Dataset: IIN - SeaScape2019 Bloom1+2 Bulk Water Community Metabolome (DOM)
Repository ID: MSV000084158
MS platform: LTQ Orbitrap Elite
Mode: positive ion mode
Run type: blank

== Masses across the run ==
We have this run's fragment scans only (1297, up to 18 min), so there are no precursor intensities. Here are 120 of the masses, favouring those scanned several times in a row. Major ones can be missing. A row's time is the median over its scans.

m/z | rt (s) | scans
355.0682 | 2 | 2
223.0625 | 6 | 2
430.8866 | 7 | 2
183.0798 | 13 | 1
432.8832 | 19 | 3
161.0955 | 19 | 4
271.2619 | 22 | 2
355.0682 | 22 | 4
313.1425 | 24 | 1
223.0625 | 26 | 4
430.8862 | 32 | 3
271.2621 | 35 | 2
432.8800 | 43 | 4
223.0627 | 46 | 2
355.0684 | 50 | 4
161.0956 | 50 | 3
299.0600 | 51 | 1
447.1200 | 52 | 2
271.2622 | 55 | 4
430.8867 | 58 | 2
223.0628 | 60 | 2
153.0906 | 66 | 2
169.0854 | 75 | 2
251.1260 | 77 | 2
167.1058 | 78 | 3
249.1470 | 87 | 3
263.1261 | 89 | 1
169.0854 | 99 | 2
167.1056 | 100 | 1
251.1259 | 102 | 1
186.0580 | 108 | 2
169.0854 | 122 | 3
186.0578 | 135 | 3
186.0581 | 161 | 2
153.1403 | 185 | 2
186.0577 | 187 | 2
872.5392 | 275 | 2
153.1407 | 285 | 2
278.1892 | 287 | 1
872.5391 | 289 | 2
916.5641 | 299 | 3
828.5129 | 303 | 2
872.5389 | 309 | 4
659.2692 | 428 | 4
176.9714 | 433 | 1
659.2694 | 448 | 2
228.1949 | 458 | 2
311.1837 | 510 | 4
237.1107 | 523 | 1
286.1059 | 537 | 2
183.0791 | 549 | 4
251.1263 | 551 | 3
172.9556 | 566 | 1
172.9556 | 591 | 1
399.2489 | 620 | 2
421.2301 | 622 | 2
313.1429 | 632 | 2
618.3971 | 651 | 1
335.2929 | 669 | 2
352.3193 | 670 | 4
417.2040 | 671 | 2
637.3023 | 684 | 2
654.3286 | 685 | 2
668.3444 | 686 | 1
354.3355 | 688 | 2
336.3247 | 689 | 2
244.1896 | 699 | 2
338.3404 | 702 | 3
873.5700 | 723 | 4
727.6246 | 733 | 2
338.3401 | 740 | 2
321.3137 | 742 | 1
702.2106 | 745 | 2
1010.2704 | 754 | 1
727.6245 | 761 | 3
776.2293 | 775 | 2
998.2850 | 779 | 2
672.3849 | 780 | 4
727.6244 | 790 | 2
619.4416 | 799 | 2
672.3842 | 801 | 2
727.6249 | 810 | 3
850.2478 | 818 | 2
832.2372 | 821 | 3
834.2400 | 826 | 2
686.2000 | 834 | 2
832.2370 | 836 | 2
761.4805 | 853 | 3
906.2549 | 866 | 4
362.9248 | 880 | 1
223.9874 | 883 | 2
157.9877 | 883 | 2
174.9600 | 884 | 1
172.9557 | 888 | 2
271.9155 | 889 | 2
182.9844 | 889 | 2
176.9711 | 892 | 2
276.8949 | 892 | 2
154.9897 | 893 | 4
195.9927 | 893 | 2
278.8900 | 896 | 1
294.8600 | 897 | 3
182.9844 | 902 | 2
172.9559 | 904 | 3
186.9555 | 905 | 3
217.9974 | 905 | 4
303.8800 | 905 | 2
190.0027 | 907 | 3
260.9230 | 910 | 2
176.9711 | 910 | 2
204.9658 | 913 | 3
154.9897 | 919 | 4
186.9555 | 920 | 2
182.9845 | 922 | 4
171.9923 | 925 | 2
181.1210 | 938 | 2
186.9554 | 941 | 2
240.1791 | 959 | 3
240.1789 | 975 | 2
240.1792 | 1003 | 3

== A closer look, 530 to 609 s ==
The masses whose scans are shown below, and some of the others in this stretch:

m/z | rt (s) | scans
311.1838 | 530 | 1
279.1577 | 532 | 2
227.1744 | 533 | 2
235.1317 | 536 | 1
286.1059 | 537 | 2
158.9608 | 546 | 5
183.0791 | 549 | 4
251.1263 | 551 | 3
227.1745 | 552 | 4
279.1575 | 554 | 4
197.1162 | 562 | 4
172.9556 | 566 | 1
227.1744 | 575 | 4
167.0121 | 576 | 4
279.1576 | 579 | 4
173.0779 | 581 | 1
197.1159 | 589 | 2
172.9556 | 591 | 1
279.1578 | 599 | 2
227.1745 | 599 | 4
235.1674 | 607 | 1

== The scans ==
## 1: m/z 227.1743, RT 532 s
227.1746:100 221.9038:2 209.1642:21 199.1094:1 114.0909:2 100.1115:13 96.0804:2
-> Likely formula C12H22N2O2 ([M+H]+, ion C12H23N2O2+). Estimated probability 0.92.
Peak formulas, by exact mass:
- m/z 227.1746 precursor
- m/z 209.1642 C12H21N2O+
- m/z 114.0909 C6H12NO+
- m/z 100.1115 C6H14N+
- m/z 96.0804 C6H10N+
Structure candidates for C12H22N2O2 [M+H]+, most likely first:
- 1,8-diazacyclotetradeca-7,14-diene-7,14-diol, OC1=NCCCCCC(O)=NCCCCC1 0.41
- 1,8-diazacyclotetradecane-2,7-dione, O=C1CCCCC(=O)NCCCCCCN1 0.11
- 6-(3,4,5,6-tetrahydro-2H-azepin-7-ylamino)hexanoic acid, O=C(O)CCCCCNC1=NCCCCC1 0.06
- not listed 0.42

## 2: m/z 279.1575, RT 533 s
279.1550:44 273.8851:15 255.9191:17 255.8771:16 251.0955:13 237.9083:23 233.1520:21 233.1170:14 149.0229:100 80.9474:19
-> Likely formula C16H22O4 ([M+H]+, ion C16H23O4+). Estimated probability 0.80. Likely class: Benzene and substituted derivatives.
Peak formulas, by exact mass:
- m/z 279.1550 precursor
- m/z 233.1520 C15H21O2+
- m/z 233.1170 C14H17O3+
- m/z 149.0229 C8H5O3+
Structure candidates for C16H22O4 [M+H]+, most likely first:
- Octyl hydrogen phthalate, CCCCCCCCOC(=O)c1ccccc1C(=O)O 0.06
- Diisobutyl phthalate, CC(C)COC(=O)c1ccccc1C(=O)OCC(C)C 0.04
- not listed 0.90

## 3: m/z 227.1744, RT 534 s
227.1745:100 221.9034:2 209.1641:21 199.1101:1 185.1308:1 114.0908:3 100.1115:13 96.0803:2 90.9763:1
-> Likely formula C12H22N2O2 ([M+H]+, ion C12H23N2O2+). Estimated probability 0.92.
Peak formulas, by exact mass:
- m/z 227.1745 precursor
- m/z 209.1641 C12H21N2O+
- m/z 114.0908 C6H12NO+
- m/z 100.1115 C6H14N+
- m/z 96.0803 C6H10N+
Structure candidates for C12H22N2O2 [M+H]+, most likely first:
- 1,8-diazacyclotetradeca-7,14-diene-7,14-diol, OC1=NCCCCCC(O)=NCCCCC1 0.41
- 1,8-diazacyclotetradecane-2,7-dione, O=C1CCCCC(=O)NCCCCCCN1 0.11
- 6-(3,4,5,6-tetrahydro-2H-azepin-7-ylamino)hexanoic acid, O=C(O)CCCCCNC1=NCCCCC1 0.06
- not listed 0.42

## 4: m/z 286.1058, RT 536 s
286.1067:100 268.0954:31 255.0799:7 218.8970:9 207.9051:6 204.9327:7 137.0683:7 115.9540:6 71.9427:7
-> Tentatively Coumarin 343, O=C(O)c1cc2cc3c4c(c2oc1=O)CCCN4CCC3 (C16H15NO4, [M+H]+).

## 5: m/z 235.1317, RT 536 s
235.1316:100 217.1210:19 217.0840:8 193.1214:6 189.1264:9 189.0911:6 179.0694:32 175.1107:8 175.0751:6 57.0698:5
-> Likely formula C14H18O3 ([M+H]+, ion C14H19O3+). Estimated probability 0.84.
Peak formulas, by exact mass:
- m/z 235.1316 precursor
- m/z 217.1210 C14H17O2+
- m/z 193.1214 C12H17O2+
- m/z 189.1264 C13H17O+
- m/z 189.0911 C12H13O2+
- m/z 179.0694 C10H11O3+
- m/z 175.1107 C12H15O+
- m/z 175.0751 C11H11O2+
- m/z 57.0698 C4H9+

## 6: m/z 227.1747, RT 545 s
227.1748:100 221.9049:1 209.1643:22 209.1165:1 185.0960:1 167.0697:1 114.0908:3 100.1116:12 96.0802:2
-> The ion is C12H23N2O2+. Estimated probability 0.99.
Peak formulas, by exact mass:
- m/z 227.1748 precursor
- m/z 209.1643 C12H21N2O+
- m/z 114.0908 C6H12NO+
- m/z 100.1116 C6H14N+
- m/z 96.0802 C6H10N+

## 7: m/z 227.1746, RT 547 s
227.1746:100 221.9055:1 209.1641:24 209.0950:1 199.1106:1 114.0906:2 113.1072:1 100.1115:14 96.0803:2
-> The ion is C12H23N2O2+. Estimated probability 0.99.
Peak formulas, by exact mass:
- m/z 227.1746 precursor
- m/z 209.1641 C12H21N2O+
- m/z 114.0906 C6H12NO+
- m/z 100.1115 C6H14N+
- m/z 96.0803 C6H10N+

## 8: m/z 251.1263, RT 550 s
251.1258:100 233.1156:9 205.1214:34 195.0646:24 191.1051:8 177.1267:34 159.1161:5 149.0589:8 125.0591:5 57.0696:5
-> Likely formula C14H18O4 ([M+H]+, ion C14H19O4+). Estimated probability 0.90.
Peak formulas, by exact mass:
- m/z 251.1258 precursor
- m/z 233.1156 C14H17O3+
- m/z 205.1214 C13H17O2+
- m/z 195.0646 C10H11O4+
- m/z 191.1051 C12H15O2+
- m/z 177.1267 C12H17O+
- m/z 159.1161 C12H15+
- m/z 149.0589 C9H9O2+
- m/z 125.0591 C7H9O2+
- m/z 57.0696 C4H9+

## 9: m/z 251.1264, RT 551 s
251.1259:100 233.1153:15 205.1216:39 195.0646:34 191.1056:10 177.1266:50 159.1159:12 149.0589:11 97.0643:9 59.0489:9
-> Likely formula C14H18O4 ([M+H]+, ion C14H19O4+). Estimated probability 0.92.
Peak formulas, by exact mass:
- m/z 251.1259 precursor
- m/z 233.1153 C14H17O3+
- m/z 205.1216 C13H17O2+
- m/z 195.0646 C10H11O4+
- m/z 191.1056 C12H15O2+
- m/z 177.1266 C12H17O+
- m/z 159.1159 C12H15+
- m/z 149.0589 C9H9O2+
- m/z 97.0643 C6H9O+
- m/z 59.0489 C3H7O+

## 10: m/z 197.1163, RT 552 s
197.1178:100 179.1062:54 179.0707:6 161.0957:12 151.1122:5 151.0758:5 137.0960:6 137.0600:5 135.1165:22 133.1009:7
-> [M+H]+ of C11H16O3. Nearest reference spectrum Loliolide, CC1(C)CC(O)CC2(C)OC(=O)C=C12; the fit is partial, so an isomer is as likely.
Peak formulas, by exact mass:
- m/z 197.1178 precursor
- m/z 179.1062 C11H15O2+
- m/z 161.0957 C11H13O+
- m/z 137.0960 C9H13O+
- m/z 137.0600 C8H9O2+
- m/z 135.1165 C10H15+
- m/z 133.1009 C10H13+

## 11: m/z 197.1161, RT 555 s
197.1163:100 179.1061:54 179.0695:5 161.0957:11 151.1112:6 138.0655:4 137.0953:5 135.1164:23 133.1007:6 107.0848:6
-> C11H16O3, seen as [M+H]+. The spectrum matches Loliolide, CC1(C)CC(O)CC2(C)OC(=O)C=C12 (MSI level 2).
Peak formulas, by exact mass:
- m/z 197.1163 precursor
- m/z 179.1061 C11H15O2+
- m/z 161.0957 C11H13O+
- m/z 151.1112 C10H15O+
- m/z 137.0953 C9H13O+
- m/z 135.1164 C10H15+
- m/z 133.1007 C10H13+
- m/z 107.0848 C8H11+

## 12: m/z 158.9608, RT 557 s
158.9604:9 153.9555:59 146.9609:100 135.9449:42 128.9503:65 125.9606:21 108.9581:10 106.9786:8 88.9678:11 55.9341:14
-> Likely inorganic or metal-containing ion. Estimated probability 0.80.

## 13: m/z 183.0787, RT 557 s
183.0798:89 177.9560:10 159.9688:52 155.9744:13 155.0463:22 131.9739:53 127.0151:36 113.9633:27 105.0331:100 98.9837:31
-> Ion formula probably C13H11O+. The call may need more than this one scan. Much of the strong signal is not assigned to this ion.

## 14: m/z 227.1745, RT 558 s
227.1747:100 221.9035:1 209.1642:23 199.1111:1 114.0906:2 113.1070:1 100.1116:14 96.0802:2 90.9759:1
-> Likely formula C12H22N2O2 ([M+H]+, ion C12H23N2O2+). Estimated probability 0.93.
Peak formulas, by exact mass:
- m/z 227.1747 precursor
- m/z 209.1642 C12H21N2O+
- m/z 114.0906 C6H12NO+
- m/z 100.1116 C6H14N+
- m/z 96.0802 C6H10N+
Structure candidates for C12H22N2O2 [M+H]+, most likely first:
- 1,8-diazacyclotetradeca-7,14-diene-7,14-diol, OC1=NCCCCCC(O)=NCCCCC1 0.41
- 1,8-diazacyclotetradecane-2,7-dione, O=C1CCCCC(=O)NCCCCCCN1 0.11
- 6-(3,4,5,6-tetrahydro-2H-azepin-7-ylamino)hexanoic acid, O=C(O)CCCCCNC1=NCCCCC1 0.06
- not listed 0.42

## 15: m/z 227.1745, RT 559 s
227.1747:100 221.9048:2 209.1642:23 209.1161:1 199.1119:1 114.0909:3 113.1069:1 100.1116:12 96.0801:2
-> Likely formula C12H22N2O2 ([M+H]+, ion C12H23N2O2+). Estimated probability 0.93.
Peak formulas, by exact mass:
- m/z 227.1747 precursor
- m/z 209.1642 C12H21N2O+
- m/z 114.0909 C6H12NO+
- m/z 100.1116 C6H14N+
- m/z 96.0801 C6H10N+
Structure candidates for C12H22N2O2 [M+H]+, most likely first:
- 1,8-diazacyclotetradeca-7,14-diene-7,14-diol, OC1=NCCCCCC(O)=NCCCCC1 0.41
- 1,8-diazacyclotetradecane-2,7-dione, O=C1CCCCC(=O)NCCCCCCN1 0.11
- 6-(3,4,5,6-tetrahydro-2H-azepin-7-ylamino)hexanoic acid, O=C(O)CCCCCNC1=NCCCCC1 0.06
- not listed 0.42

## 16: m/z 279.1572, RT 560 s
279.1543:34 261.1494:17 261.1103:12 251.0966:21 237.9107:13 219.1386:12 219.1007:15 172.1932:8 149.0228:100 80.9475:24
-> The ion is C16H23O4+. Estimated probability 0.95.
Peak formulas, by exact mass:
- m/z 219.1007 C13H15O3+
- m/z 149.0228 C8H5O3+
Structure candidates for C16H22O4 [M+H]+, most likely first:
- Octyl hydrogen phthalate, CCCCCCCCOC(=O)c1ccccc1C(=O)O 0.15
- Diisobutyl phthalate, CC(C)COC(=O)c1ccccc1C(=O)OCC(C)C 0.04
- Dibutyl phthalate, CCCCOC(=O)c1ccccc1C(=O)OCCCC 0.04
- not listed 0.77

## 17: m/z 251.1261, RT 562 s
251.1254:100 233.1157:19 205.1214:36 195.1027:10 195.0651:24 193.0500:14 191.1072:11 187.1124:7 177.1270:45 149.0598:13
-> Likely formula C14H18O4 ([M+H]+, ion C14H19O4+). Estimated probability 0.89.
Peak formulas, by exact mass:
- m/z 251.1254 precursor
- m/z 233.1157 C14H17O3+
- m/z 205.1214 C13H17O2+
- m/z 195.0651 C10H11O4+
- m/z 177.1270 C12H17O+
- m/z 149.0598 C9H9O2+

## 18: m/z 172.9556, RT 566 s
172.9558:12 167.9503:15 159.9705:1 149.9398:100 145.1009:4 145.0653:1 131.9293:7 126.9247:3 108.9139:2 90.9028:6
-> Likely inorganic or metal-containing ion. Estimated probability 0.80.

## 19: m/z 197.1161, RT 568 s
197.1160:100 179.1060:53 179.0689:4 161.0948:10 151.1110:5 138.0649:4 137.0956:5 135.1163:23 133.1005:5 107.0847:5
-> Level 3: C11H16O3 | [M+H]+ | Loliolide or isomer | CC1(C)CC(O)CC2(C)OC(=O)C=C12.
Peak formulas, by exact mass:
- m/z 197.1160 precursor
- m/z 179.1060 C11H15O2+
- m/z 161.0948 C11H13O+
- m/z 151.1110 C10H15O+
- m/z 137.0956 C9H13O+
- m/z 135.1163 C10H15+
- m/z 133.1005 C10H13+
- m/z 107.0847 C8H11+

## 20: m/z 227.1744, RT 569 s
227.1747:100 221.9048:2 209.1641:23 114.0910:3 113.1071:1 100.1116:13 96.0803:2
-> Likely formula C12H22N2O2 ([M+H]+, ion C12H23N2O2+). Estimated probability 0.93.
Peak formulas, by exact mass:
- m/z 227.1747 precursor
- m/z 209.1641 C12H21N2O+
- m/z 114.0910 C6H12NO+
- m/z 100.1116 C6H14N+
- m/z 96.0803 C6H10N+
Structure candidates for C12H22N2O2 [M+H]+, most likely first:
- 1,8-diazacyclotetradeca-7,14-diene-7,14-diol, OC1=NCCCCCC(O)=NCCCCC1 0.41
- 1,8-diazacyclotetradecane-2,7-dione, O=C1CCCCC(=O)NCCCCCCN1 0.11
- 6-(3,4,5,6-tetrahydro-2H-azepin-7-ylamino)hexanoic acid, O=C(O)CCCCCNC1=NCCCCC1 0.06
- not listed 0.42

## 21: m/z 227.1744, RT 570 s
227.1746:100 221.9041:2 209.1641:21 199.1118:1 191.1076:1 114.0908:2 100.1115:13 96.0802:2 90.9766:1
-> Likely formula C12H22N2O2 ([M+H]+, ion C12H23N2O2+). Estimated probability 0.92.
Peak formulas, by exact mass:
- m/z 227.1746 precursor
- m/z 209.1641 C12H21N2O+
- m/z 114.0908 C6H12NO+
- m/z 100.1115 C6H14N+
- m/z 96.0802 C6H10N+
Structure candidates for C12H22N2O2 [M+H]+, most likely first:
- 1,8-diazacyclotetradeca-7,14-diene-7,14-diol, OC1=NCCCCCC(O)=NCCCCC1 0.41
- 1,8-diazacyclotetradecane-2,7-dione, O=C1CCCCC(=O)NCCCCCCN1 0.11
- 6-(3,4,5,6-tetrahydro-2H-azepin-7-ylamino)hexanoic acid, O=C(O)CCCCCNC1=NCCCCC1 0.06
- not listed 0.42

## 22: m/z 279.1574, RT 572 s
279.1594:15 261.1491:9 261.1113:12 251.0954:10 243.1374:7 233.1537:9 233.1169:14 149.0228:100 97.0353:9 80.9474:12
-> Likely formula C16H22O4 ([M+H]+, ion C16H23O4+). Estimated probability 0.89. Likely class: Benzene and substituted derivatives.
Peak formulas, by exact mass:
- m/z 279.1594 precursor
- m/z 261.1491 C16H21O3+
- m/z 243.1374 C16H19O2+
- m/z 233.1537 C15H21O2+
- m/z 233.1169 C14H17O3+
- m/z 149.0228 C8H5O3+

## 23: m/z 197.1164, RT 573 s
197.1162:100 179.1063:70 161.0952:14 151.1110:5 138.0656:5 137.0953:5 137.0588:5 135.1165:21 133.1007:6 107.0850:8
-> Level 3: C11H16O3 | [M+H]+ | Loliolide or isomer | CC1(C)CC(O)CC2(C)OC(=O)C=C12.
Peak formulas, by exact mass:
- m/z 197.1162 precursor
- m/z 179.1063 C11H15O2+
- m/z 161.0952 C11H13O+
- m/z 151.1110 C10H15O+
- m/z 137.0953 C9H13O+
- m/z 137.0588 C8H9O2+
- m/z 135.1165 C10H15+
- m/z 133.1007 C10H13+
- m/z 107.0850 C8H11+

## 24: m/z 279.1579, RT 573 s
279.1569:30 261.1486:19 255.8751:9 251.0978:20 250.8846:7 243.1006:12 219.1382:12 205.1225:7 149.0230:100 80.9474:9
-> Likely formula C16H22O4 ([M+H]+, ion C16H23O4+). Estimated probability 0.78. Likely class: Benzene and substituted derivatives.
Peak formulas, by exact mass:
- m/z 279.1569 precursor
- m/z 261.1486 C16H21O3+
- m/z 219.1382 C14H19O2+
- m/z 205.1225 C13H17O2+
- m/z 149.0230 C8H5O3+
Structure candidates for C16H22O4 [M+H]+, most likely first:
- Octyl hydrogen phthalate, CCCCCCCCOC(=O)c1ccccc1C(=O)O 0.05
- Diisobutyl phthalate, CC(C)COC(=O)c1ccccc1C(=O)OCC(C)C 0.04
- Dibutyl phthalate, CCCCOC(=O)c1ccccc1C(=O)OCCCC 0.03
- not listed 0.88

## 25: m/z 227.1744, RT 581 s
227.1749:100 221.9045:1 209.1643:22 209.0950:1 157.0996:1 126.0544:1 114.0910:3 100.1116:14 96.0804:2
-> Likely formula C12H22N2O2 ([M+H]+, ion C12H23N2O2+). Estimated probability 0.93.
Peak formulas, by exact mass:
- m/z 227.1749 precursor
- m/z 209.1643 C12H21N2O+
- m/z 114.0910 C6H12NO+
- m/z 100.1116 C6H14N+
- m/z 96.0804 C6H10N+
Structure candidates for C12H22N2O2 [M+H]+, most likely first:
- 1,8-diazacyclotetradeca-7,14-diene-7,14-diol, OC1=NCCCCCC(O)=NCCCCC1 0.41
- 1,8-diazacyclotetradecane-2,7-dione, O=C1CCCCC(=O)NCCCCCCN1 0.11
- 6-(3,4,5,6-tetrahydro-2H-azepin-7-ylamino)hexanoic acid, O=C(O)CCCCCNC1=NCCCCC1 0.06
- not listed 0.42

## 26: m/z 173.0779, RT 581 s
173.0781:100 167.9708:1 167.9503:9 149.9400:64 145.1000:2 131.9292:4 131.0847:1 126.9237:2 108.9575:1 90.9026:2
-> Ion formula probably C6H14NaO4+.

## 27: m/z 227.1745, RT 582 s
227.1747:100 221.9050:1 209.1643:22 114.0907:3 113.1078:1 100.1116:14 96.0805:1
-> The ion is C12H23N2O2+. Estimated probability 0.99.
Peak formulas, by exact mass:
- m/z 227.1747 precursor
- m/z 209.1643 C12H21N2O+
- m/z 114.0907 C6H12NO+
- m/z 100.1116 C6H14N+
- m/z 96.0805 C6H10N+

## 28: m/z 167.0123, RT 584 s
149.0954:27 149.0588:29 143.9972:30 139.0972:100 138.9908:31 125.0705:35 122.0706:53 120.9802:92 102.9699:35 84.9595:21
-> No confident formula. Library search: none.

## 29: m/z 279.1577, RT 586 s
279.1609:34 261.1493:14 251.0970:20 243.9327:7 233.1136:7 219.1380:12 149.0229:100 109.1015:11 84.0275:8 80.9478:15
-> Likely formula C16H22O4 ([M+H]+, ion C16H23O4+). Estimated probability 0.91.
Peak formulas, by exact mass:
- m/z 279.1609 precursor
- m/z 219.1380 C14H19O2+
- m/z 149.0229 C8H5O3+
- m/z 109.1015 C8H13+
Structure candidates for C16H22O4 [M+H]+, most likely first:
- Dibutyl phthalate, CCCCOC(=O)c1ccccc1C(=O)OCCCC 0.06
- Diisobutyl phthalate, CC(C)COC(=O)c1ccccc1C(=O)OCC(C)C 0.04
- not listed 0.90

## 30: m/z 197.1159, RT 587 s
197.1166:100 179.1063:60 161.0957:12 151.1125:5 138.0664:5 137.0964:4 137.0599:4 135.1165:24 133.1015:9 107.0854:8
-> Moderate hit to Loliolide, CC12CC(O)CC(C)(C)C1=CC(=O)O2; C11H16O3 as [M+H]+. The formula is firmer than the structure.
Peak formulas, by exact mass:
- m/z 197.1166 precursor
- m/z 179.1063 C11H15O2+
- m/z 161.0957 C11H13O+
- m/z 137.0964 C9H13O+
- m/z 137.0599 C8H9O2+
- m/z 135.1165 C10H15+
- m/z 133.1015 C10H13+
- m/z 107.0854 C8H11+

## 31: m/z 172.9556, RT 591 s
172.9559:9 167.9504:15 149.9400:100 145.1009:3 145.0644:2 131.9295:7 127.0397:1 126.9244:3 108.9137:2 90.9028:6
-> Likely inorganic or metal-containing ion. Estimated probability 0.80.

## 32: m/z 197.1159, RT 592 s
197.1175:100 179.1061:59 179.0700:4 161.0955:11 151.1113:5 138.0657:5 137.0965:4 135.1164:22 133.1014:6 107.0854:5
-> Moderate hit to Loliolide, CC1(C)CC(O)CC2(C)OC(=O)C=C12; C11H16O3 as [M+H]+. The formula is firmer than the structure.
Peak formulas, by exact mass:
- m/z 197.1175 precursor
- m/z 179.1061 C11H15O2+
- m/z 161.0955 C11H13O+
- m/z 151.1113 C10H15O+
- m/z 137.0965 C9H13O+
- m/z 135.1164 C10H15+
- m/z 133.1014 C10H13+
- m/z 107.0854 C8H11+

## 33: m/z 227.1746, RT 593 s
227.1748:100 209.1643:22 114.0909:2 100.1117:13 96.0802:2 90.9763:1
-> The ion is C12H23N2O2+. Estimated probability 0.99.
Peak formulas, by exact mass:
- m/z 227.1748 precursor
- m/z 209.1643 C12H21N2O+
- m/z 114.0909 C6H12NO+
- m/z 100.1117 C6H14N+
- m/z 96.0802 C6H10N+

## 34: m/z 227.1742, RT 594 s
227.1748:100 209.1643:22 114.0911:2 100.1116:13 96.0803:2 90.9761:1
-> Likely formula C12H22N2O2 ([M+H]+, ion C12H23N2O2+). Estimated probability 0.93.
Peak formulas, by exact mass:
- m/z 227.1748 precursor
- m/z 209.1643 C12H21N2O+
- m/z 114.0911 C6H12NO+
- m/z 100.1116 C6H14N+
- m/z 96.0803 C6H10N+
Structure candidates for C12H22N2O2 [M+H]+, most likely first:
- 1,8-diazacyclotetradeca-7,14-diene-7,14-diol, OC1=NCCCCCC(O)=NCCCCC1 0.41
- 1,8-diazacyclotetradecane-2,7-dione, O=C1CCCCC(=O)NCCCCCCN1 0.11
- 6-(3,4,5,6-tetrahydro-2H-azepin-7-ylamino)hexanoic acid, O=C(O)CCCCCNC1=NCCCCC1 0.06
- not listed 0.42

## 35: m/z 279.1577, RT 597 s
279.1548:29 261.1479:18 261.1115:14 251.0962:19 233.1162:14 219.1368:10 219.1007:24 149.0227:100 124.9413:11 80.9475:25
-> The ion is C16H23O4+. Estimated probability 0.99. Likely class: Benzene and substituted derivatives.
Peak formulas, by exact mass:
- m/z 279.1548 precursor
- m/z 261.1479 C16H21O3+
- m/z 233.1162 C14H17O3+
- m/z 219.1368 C14H19O2+
- m/z 219.1007 C13H15O3+
- m/z 149.0227 C8H5O3+

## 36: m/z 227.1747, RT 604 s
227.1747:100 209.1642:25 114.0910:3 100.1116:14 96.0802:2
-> Likely formula C12H22N2O2 ([M+H]+, ion C12H23N2O2+). Estimated probability 0.93.
Peak formulas, by exact mass:
- m/z 227.1747 precursor
- m/z 209.1642 C12H21N2O+
- m/z 114.0910 C6H12NO+
- m/z 100.1116 C6H14N+
- m/z 96.0802 C6H10N+
Structure candidates for C12H22N2O2 [M+H]+, most likely first:
- 1,8-diazacyclotetradeca-7,14-diene-7,14-diol, OC1=NCCCCCC(O)=NCCCCC1 0.41
- 1,8-diazacyclotetradecane-2,7-dione, O=C1CCCCC(=O)NCCCCCCN1 0.11
- 6-(3,4,5,6-tetrahydro-2H-azepin-7-ylamino)hexanoic acid, O=C(O)CCCCCNC1=NCCCCC1 0.06
- not listed 0.42

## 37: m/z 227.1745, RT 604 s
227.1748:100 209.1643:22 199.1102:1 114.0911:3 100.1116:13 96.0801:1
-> Likely formula C12H22N2O2 ([M+H]+, ion C12H23N2O2+). Estimated probability 0.93.
Peak formulas, by exact mass:
- m/z 227.1748 precursor
- m/z 209.1643 C12H21N2O+
- m/z 114.0911 C6H12NO+
- m/z 100.1116 C6H14N+
- m/z 96.0801 C6H10N+
Structure candidates for C12H22N2O2 [M+H]+, most likely first:
- 1,8-diazacyclotetradeca-7,14-diene-7,14-diol, OC1=NCCCCCC(O)=NCCCCC1 0.41
- 1,8-diazacyclotetradecane-2,7-dione, O=C1CCCCC(=O)NCCCCCCN1 0.11
- 6-(3,4,5,6-tetrahydro-2H-azepin-7-ylamino)hexanoic acid, O=C(O)CCCCCNC1=NCCCCC1 0.06
- not listed 0.42

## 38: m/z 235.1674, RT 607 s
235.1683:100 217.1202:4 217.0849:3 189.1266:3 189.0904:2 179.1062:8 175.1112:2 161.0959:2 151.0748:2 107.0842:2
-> Likely formula C15H22O2 ([M+H]+, ion C15H23O2+).

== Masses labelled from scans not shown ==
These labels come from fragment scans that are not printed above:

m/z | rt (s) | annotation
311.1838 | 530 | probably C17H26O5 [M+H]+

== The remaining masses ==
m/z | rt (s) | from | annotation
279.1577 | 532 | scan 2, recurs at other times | probably C16H22O4 [M+H]+ (perhaps background, or a peak's tail)
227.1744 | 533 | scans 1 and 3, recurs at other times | probably C12H22N2O2 [M+H]+ (perhaps background, or a peak's tail)
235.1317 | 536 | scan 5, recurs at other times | probably C14H18O3 [M+H]+ (perhaps background, or a peak's tail)
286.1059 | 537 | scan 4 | tentatively Coumarin 343, C16H15NO4 [M+H]+, usually a lab contaminant
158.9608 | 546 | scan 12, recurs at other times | probably an inorganic or metal-containing ion (perhaps background, or a peak's tail)
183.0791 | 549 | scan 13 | tentatively C13H11O+ (the spectrum may be mixed)
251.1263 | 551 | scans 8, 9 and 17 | probably C14H18O4 [M+H]+
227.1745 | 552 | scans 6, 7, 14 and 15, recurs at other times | probably C12H22N2O2 [M+H]+ (perhaps background, or a peak's tail)
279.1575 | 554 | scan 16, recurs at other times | C16H23O4+ (perhaps background, or a peak's tail)
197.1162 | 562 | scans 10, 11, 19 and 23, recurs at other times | putatively Loliolide, C11H16O3 [M+H]+ (perhaps background, or a peak's tail)
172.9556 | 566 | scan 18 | probably an inorganic or metal-containing ion
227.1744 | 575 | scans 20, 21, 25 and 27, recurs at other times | probably C12H22N2O2 [M+H]+ (perhaps background, or a peak's tail)
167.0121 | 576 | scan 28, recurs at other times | unknown (perhaps background, or a peak's tail)
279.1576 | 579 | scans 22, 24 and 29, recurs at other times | probably C16H22O4 [M+H]+ (perhaps background, or a peak's tail)
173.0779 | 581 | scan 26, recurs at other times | tentatively C6H14NaO4+ (perhaps background, or a peak's tail)
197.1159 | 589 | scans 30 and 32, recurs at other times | tentatively Loliolide or an isomer, C11H16O3 [M+H]+ (perhaps background, or a peak's tail)
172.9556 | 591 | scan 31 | probably an inorganic or metal-containing ion
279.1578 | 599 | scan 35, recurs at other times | C16H23O4+ (perhaps background, or a peak's tail)
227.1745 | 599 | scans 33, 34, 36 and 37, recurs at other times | probably C12H22N2O2 [M+H]+ (perhaps background, or a peak's tail)
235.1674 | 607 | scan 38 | probably C15H22O2 [M+H]+